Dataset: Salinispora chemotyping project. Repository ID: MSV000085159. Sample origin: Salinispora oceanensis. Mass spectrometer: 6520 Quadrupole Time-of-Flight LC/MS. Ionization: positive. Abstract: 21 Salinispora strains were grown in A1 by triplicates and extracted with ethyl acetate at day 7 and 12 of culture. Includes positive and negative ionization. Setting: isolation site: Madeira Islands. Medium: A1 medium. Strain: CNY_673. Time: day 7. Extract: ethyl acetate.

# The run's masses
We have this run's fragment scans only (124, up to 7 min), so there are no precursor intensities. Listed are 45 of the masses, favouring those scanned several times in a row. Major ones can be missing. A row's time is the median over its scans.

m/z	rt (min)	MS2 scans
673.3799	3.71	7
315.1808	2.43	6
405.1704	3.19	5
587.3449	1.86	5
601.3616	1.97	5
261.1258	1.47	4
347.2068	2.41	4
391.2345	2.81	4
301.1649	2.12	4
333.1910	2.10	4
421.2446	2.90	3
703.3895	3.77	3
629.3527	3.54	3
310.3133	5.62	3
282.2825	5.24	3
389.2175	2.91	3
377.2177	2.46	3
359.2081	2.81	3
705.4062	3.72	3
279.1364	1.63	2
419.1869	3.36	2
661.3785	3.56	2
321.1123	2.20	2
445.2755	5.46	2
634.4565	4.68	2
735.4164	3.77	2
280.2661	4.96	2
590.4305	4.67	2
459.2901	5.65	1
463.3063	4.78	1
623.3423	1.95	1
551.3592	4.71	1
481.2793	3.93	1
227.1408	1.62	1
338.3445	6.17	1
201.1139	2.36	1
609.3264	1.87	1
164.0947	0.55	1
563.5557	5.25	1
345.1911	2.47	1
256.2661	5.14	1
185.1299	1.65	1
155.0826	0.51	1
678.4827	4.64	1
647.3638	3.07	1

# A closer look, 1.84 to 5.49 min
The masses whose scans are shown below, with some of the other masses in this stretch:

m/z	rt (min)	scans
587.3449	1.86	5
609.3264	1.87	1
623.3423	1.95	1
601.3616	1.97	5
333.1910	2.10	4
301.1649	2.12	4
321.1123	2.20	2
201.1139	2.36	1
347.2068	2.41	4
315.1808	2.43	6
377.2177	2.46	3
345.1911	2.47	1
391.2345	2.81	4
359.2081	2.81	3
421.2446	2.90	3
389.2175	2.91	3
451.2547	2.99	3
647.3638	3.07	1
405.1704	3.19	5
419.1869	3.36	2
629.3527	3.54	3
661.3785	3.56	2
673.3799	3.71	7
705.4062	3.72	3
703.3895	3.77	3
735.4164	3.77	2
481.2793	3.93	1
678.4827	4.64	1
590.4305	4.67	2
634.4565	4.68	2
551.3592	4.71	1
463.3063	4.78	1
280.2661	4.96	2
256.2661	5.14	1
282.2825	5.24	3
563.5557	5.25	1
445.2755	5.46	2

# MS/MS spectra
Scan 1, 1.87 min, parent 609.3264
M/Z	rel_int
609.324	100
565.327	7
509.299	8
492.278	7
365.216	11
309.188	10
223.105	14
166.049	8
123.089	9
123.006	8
Likely desmethylenylnocardamine, O=C1CCC(=O)N(O)CCCCCNC(=O)CCC(=O)N(O)CCCCNC(=O)CCC(=O)N(O)CCCCCN1 (C26H46N6O9, [M+Na]+). Confidence 0.85.
Assigned peaks: 123.006 C4H4NaO3+; 166.049 C8H8NO3+; 223.105 C9H16N2NaO3+; 509.299 C25H41N4O7+; 609.324 C26H46N6NaO9+ precursor
Ranked candidates for C26H46N6O9 [M+Na]+: desmethylenylnocardamine, O=C1CCC(=O)N(O)CCCCCNC(=O)CCC(=O)N(O)CCCCNC(=O)CCC(=O)N(O)CCCCCN1 0.85; other 0.15

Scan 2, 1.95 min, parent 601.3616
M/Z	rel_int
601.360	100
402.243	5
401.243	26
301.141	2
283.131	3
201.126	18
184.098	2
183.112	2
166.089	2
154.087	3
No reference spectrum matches. Tentative formulas, best first: C37H49N2O5+ 0.15. By mass alone: 154.087 C8H12NO2+.

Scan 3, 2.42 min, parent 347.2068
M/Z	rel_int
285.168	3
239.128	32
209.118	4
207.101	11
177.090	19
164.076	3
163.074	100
Tentatively COCNc1nc(N(COC)COC)nc(N(COC)COC)n1 (C13H26N6O5, [M+H]+). Confidence 0.69.
Assigned peaks: 239.128 C11H17N3O3+•
Ranked candidates for C13H26N6O5 [M+H]+: COCNc1nc(N(COC)COC)nc(N(COC)COC)n1 0.69; other 0.31

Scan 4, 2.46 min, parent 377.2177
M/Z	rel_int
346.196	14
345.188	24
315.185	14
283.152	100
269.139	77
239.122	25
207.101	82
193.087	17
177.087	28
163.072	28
Likely COCN(CO)c1nc(N(COC)COC)nc(N(COC)COC)n1 (C14H28N6O6, [M+H]+). Confidence 0.76.
Assigned peaks: 239.122 C8H19N2O6+; 345.188 C13H25N6O5+ (CH4O lost); 346.196 C13H26N6O5+•
Ranked candidates for C14H28N6O6 [M+H]+: COCN(CO)c1nc(N(COC)COC)nc(N(COC)COC)n1 0.76; COCN(COC)c1nc(N(COC)COC)nc(N(COC)OC)n1 0.05; other 0.19

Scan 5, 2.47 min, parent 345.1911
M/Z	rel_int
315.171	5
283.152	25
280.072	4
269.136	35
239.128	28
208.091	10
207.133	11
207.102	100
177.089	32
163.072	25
Ion formula probably C13H25N6O5+. May be an in-source fragment. Confidence 0.88.
Assigned peaks: 207.133 C8H19N2O4+; 283.152 C11H19N6O3+ (C2H6O2 lost)

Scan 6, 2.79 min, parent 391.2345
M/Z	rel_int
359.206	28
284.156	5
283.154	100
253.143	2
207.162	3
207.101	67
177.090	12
Hexa(methoxymethyl)melamine, COCN(COC)c1nc(N(COC)COC)nc(N(COC)COC)n1; C15H30N6O6, [M+H]+. No standard was run. Confidence 0.95.
Assigned peaks: 177.090 C11H13O2+; 283.154 C13H21N3O4+•
Ranked candidates for C15H30N6O6 [M+H]+: Hexa(methoxymethyl)melamine, COCN(COC)c1nc(N(COC)COC)nc(N(COC)COC)n1 0.95; other 0.05

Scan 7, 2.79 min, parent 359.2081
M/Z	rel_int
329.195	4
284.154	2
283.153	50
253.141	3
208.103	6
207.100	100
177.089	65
Composition C14H27N6O5+; not identified further. Confidence 0.97.
Assigned peaks: 283.153 C13H21N3O4+•; 329.195 C13H25N6O4+ (CH2O lost)

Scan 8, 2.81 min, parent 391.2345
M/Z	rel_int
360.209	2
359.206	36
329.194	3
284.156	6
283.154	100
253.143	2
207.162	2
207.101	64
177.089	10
Hexa(methoxymethyl)melamine, COCN(COC)c1nc(N(COC)COC)nc(N(COC)COC)n1; C15H30N6O6, [M+H]+. No standard was run. Confidence 0.94.
Assigned peaks: 283.154 C13H21N3O4+•
Ranked candidates for C15H30N6O6 [M+H]+: Hexa(methoxymethyl)melamine, COCN(COC)c1nc(N(COC)COC)nc(N(COC)COC)n1 0.94; other 0.06

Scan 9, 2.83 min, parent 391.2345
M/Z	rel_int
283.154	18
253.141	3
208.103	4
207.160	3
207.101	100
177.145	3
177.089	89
Hexa(methoxymethyl)melamine, COCN(COC)c1nc(N(COC)COC)nc(N(COC)COC)n1; C15H30N6O6, [M+H]+. No standard was run. Confidence 0.93.
Ranked candidates for C15H30N6O6 [M+H]+: Hexa(methoxymethyl)melamine, COCN(COC)c1nc(N(COC)COC)nc(N(COC)COC)n1 0.93; other 0.07

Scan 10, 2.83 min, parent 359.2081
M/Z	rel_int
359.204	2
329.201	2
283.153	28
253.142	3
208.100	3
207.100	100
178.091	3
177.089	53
Composition C14H27N6O5+; not identified further. Confidence 0.97. Class: Organonitrogen compounds.
Assigned peaks: 283.153 C13H21N3O4+•; 359.204 C14H27N6O5+ precursor

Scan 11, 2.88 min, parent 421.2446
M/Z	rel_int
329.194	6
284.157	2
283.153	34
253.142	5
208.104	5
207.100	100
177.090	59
Likely COCOCN(COC)c1nc(N(COC)COC)nc(N(COC)COC)n1 (C16H32N6O7, [M+H]+). Confidence 0.76. Class: Organonitrogen compounds.
Assigned peaks: 207.100 C12H15O3+
Ranked candidates for C16H32N6O7 [M+H]+: COCOCN(COC)c1nc(N(COC)COC)nc(N(COC)COC)n1 0.76; other 0.24

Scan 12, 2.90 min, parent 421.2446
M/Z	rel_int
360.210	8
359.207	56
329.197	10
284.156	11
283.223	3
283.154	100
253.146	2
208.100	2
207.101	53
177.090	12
Likely COCOCN(COC)c1nc(N(COC)COC)nc(N(COC)COC)n1 (C16H32N6O7, [M+H]+). Confidence 0.74. Class: Organonitrogen compounds.
Assigned peaks: 207.101 C12H15O3+
Ranked candidates for C16H32N6O7 [M+H]+: COCOCN(COC)c1nc(N(COC)COC)nc(N(COC)COC)n1 0.74; other 0.26

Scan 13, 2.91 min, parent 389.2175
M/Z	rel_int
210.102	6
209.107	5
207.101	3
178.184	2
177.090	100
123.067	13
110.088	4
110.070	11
C15H29N6O6+; most likely C15H28N6O6 as [M+H]+. No structure assigned. A better scan would help confirm this. Confidence 0.71.
Assigned peaks: 110.070 C5H8N3+; 123.067 C5H7N4+; 177.090 C11H13O2+; 210.102 C13H12N3+
Ranked candidates for C15H28N6O6 [M+H]+: COCN(COC)c1nc(N(COC)COC)nc(N2COC(C)OC2)n1 0.07; COCN(CC=O)c1nc(N(COC)COC)nc(N(COC)COC)n1 0.05; other 0.88

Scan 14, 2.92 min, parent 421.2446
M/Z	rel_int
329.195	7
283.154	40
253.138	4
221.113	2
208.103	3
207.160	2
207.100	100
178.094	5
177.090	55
Likely COCOCN(COC)c1nc(N(COC)COC)nc(N(COC)COC)n1 (C16H32N6O7, [M+H]+). Confidence 0.76.
Assigned peaks: 177.090 C11H13O2+; 207.100 C12H15O3+; 253.138 C9H21N2O6+
Ranked candidates for C16H32N6O7 [M+H]+: COCOCN(COC)c1nc(N(COC)COC)nc(N(COC)COC)n1 0.76; other 0.24

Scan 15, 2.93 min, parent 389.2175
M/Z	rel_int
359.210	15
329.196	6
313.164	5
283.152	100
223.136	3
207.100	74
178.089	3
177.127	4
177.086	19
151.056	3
C15H29N6O6+; most likely C15H28N6O6 as [M+H]+. No structure assigned. Confidence 0.74.
Ranked candidates for C15H28N6O6 [M+H]+: COCN(COC)c1nc(N(COC)COC)nc(N2COC(C)OC2)n1 0.09; COCN(CC=O)c1nc(N(COC)COC)nc(N(COC)COC)n1 0.06; other 0.85

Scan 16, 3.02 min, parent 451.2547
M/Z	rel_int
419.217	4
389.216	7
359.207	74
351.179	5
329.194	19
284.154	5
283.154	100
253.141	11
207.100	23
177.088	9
Ion formula probably C17H35N6O8+. Confidence 0.57.
Assigned peaks: 177.088 C7H9N6+; 207.100 C12H15O3+; 253.141 C12H19N3O3+•; 351.179 C15H23N6O4+; 359.207 C16H29N3O6+•; 389.216 C15H29N6O6+ (C2H6O2 lost)
Ranked candidates for C17H34N6O8 [M+H]+: COCOCN(COC)c1nc(N(COC)COC)nc(N(COC)COCOC)n1 0.16; other 0.84

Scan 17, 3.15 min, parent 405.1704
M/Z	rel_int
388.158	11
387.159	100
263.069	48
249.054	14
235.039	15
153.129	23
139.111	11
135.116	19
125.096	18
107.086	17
Formula only (level 4): ion C25H25O5+; adduct uncertain.
Assigned peaks: 107.086 C8H11+; 125.096 C8H13O+; 135.116 C10H15+; 139.111 C9H15O+; 249.054 C16H9O3+; 263.069 C17H11O3+; 387.159 C25H23O4+ (H2O lost)

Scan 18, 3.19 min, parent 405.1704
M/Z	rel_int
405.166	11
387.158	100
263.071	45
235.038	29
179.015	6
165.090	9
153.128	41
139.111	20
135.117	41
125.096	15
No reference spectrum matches. Tentative formulas, best first: C17H29N2O7S+ 0.31. Mass differences fit H2O to 387.158. By mass alone: 153.128 C10H17O+, 135.117 C10H15+.

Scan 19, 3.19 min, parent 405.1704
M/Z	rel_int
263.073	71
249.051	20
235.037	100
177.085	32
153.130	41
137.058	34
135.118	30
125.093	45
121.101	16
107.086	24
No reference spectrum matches. Formula: undetermined. By mass alone: 135.118 C10H15+, 121.101 C9H13+, 107.086 C8H11+.

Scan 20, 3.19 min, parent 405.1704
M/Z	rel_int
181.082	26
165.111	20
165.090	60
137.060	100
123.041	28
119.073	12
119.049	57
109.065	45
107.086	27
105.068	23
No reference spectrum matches. Formula: undetermined. By mass alone: 107.086 C8H11+.

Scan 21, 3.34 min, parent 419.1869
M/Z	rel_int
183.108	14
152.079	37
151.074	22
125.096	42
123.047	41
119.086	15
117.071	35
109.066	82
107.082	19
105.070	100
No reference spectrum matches. Formula: undetermined. By mass alone: 119.086 C9H11+, 117.071 C9H9+, 105.070 C8H9+.

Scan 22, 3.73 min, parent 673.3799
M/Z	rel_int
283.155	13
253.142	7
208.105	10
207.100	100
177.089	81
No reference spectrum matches. Tentative formulas, best first: C32H58NaO13+ 0.14.

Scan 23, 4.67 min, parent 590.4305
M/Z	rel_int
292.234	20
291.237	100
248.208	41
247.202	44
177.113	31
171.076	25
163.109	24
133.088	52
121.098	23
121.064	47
Ion formula probably C31H60NO9+. Some main peaks are unassigned, so the spectrum may be mixed.

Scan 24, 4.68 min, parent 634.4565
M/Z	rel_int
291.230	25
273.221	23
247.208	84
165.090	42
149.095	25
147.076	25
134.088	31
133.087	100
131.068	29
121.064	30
Tentatively Nonoxynol-9, CCCCCCCCCc1ccc(OCCOCCOCCOCCOCCOCCOCCOCCOCCO)cc1 (C33H60O10, [M+NH4]+). Confidence 0.63.
Assigned peaks: 121.064 C8H9O+; 133.087 C6H13O3+; 149.095 C10H13O+; 165.090 C10H13O2+; 273.221 C19H29O+; 291.230 C19H31O2+
Ranked candidates for C33H60O10 [M+NH4]+: Nonoxynol-9, CCCCCCCCCc1ccc(OCCOCCOCCOCCOCCOCCOCCOCCOCCO)cc1 0.63; CCC(C)CC(C)(CC)c1ccc(OCCOCCOCCOCCOCCOCCOCCOCCOCCO)cc1 0.06; CCC(C)CCC(CC)c1ccc(OCCOCCOCCOCCOCCOCCOCCOCCOCCO)cc1 0.05; CCCCCCC(C)(C)c1ccc(OCCOCCOCCOCCOCCOCCOCCOCCOCCO)cc1 0.04; other 0.22

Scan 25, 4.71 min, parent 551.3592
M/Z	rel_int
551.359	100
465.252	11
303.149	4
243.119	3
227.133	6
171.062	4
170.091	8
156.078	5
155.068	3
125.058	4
Ion formula probably C31H51O8+.

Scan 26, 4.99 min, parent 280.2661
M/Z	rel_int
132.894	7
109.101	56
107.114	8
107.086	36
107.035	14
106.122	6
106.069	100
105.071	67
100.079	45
Ion formula probably C18H34NO+. A better scan would help confirm this. Some main peaks are unassigned, so the spectrum may be mixed.

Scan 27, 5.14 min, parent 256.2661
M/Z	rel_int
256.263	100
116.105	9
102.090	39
C16H34NO+; most likely C16H33NO as [M+H]+. No structure assigned. A better scan would help confirm this. Confidence 0.80.
Assigned peaks: 102.090 C5H12NO+; 256.263 C16H34NO+ precursor
Ranked candidates for C16H33NO [M+H]+: Palmitamide, CCCCCCCCCCCCCCCC(N)=O 0.11; other 0.89

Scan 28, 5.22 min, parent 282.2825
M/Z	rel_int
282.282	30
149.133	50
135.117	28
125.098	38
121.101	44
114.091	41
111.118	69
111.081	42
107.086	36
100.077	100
Composition C18H36NO+; not identified further. Confidence 0.99.
Assigned peaks: 107.086 C8H11+; 111.081 C7H11O+; 114.091 C6H12NO+; 121.101 C9H13+; 135.117 C10H15+; 149.133 C11H17+

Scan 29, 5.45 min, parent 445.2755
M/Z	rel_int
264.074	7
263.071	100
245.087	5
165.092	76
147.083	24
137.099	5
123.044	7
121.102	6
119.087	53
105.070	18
Ion formula probably C23H42O6P+. A better scan would help confirm this.

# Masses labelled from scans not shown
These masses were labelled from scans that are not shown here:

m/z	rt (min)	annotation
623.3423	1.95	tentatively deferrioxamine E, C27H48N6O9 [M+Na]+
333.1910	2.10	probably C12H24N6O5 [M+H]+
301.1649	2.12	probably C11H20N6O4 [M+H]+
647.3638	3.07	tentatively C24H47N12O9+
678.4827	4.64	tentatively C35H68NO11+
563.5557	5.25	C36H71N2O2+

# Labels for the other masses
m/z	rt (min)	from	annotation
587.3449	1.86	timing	probably [M+H]+ of the molecule that gives 609.3264 (likely desmethylenylnocardamine)
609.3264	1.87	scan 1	likely desmethylenylnocardamine, C26H46N6O9 [M+Na]+
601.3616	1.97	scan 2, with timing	probably [M+H]+ of the molecule that gives 623.3423 (tentatively deferrioxamine E)
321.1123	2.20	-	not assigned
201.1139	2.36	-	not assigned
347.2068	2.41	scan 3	tentatively COCNc1nc(N(COC)COC)nc(N(COC)COC)n1, C13H26N6O5 [M+H]+, usually a lab contaminant
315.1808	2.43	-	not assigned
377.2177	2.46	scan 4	likely COCN(CO)c1nc(N(COC)COC)nc(N(COC)COC)n1, C14H28N6O6 [M+H]+, usually a lab contaminant
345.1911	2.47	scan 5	tentatively C13H25N6O5+
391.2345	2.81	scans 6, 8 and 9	Hexa(methoxymethyl)melamine, C15H30N6O6 [M+H]+, usually a lab contaminant
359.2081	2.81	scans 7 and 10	C14H27N6O5+
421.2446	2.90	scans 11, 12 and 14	likely COCOCN(COC)c1nc(N(COC)COC)nc(N(COC)COC)n1, C16H32N6O7 [M+H]+, usually a lab contaminant
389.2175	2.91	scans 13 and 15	probably C15H28N6O6 [M+H]+
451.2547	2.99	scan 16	tentatively C17H35N6O8+
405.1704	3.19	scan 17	C25H25O5+
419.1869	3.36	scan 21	not assigned
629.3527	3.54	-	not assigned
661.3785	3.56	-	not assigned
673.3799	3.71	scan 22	not assigned
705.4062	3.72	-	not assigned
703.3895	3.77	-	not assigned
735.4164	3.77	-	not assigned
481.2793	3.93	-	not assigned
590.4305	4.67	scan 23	tentatively C31H60NO9+ (the spectrum may be mixed)
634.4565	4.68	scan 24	tentatively Nonoxynol-9, C33H60O10 [M+NH4]+, usually a lab contaminant
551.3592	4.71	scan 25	tentatively C31H51O8+
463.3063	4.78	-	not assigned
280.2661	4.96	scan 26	tentatively C18H34NO+ (the spectrum may be mixed)
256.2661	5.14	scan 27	probably C16H33NO [M+H]+
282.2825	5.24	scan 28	C18H36NO+
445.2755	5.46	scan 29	tentatively C23H42O6P+

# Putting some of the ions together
- At 1.87 min, 2 masses probably come from one molecule, likely desmethylenylnocardamine (C26H46N6O9): 609.3264 [M+Na]+ and 587.3449 [M+H]+.
- At 1.95 min, 2 masses probably come from one molecule, tentatively deferrioxamine E (C27H48N6O9): 623.3423 [M+Na]+ and 601.3616 [M+H]+.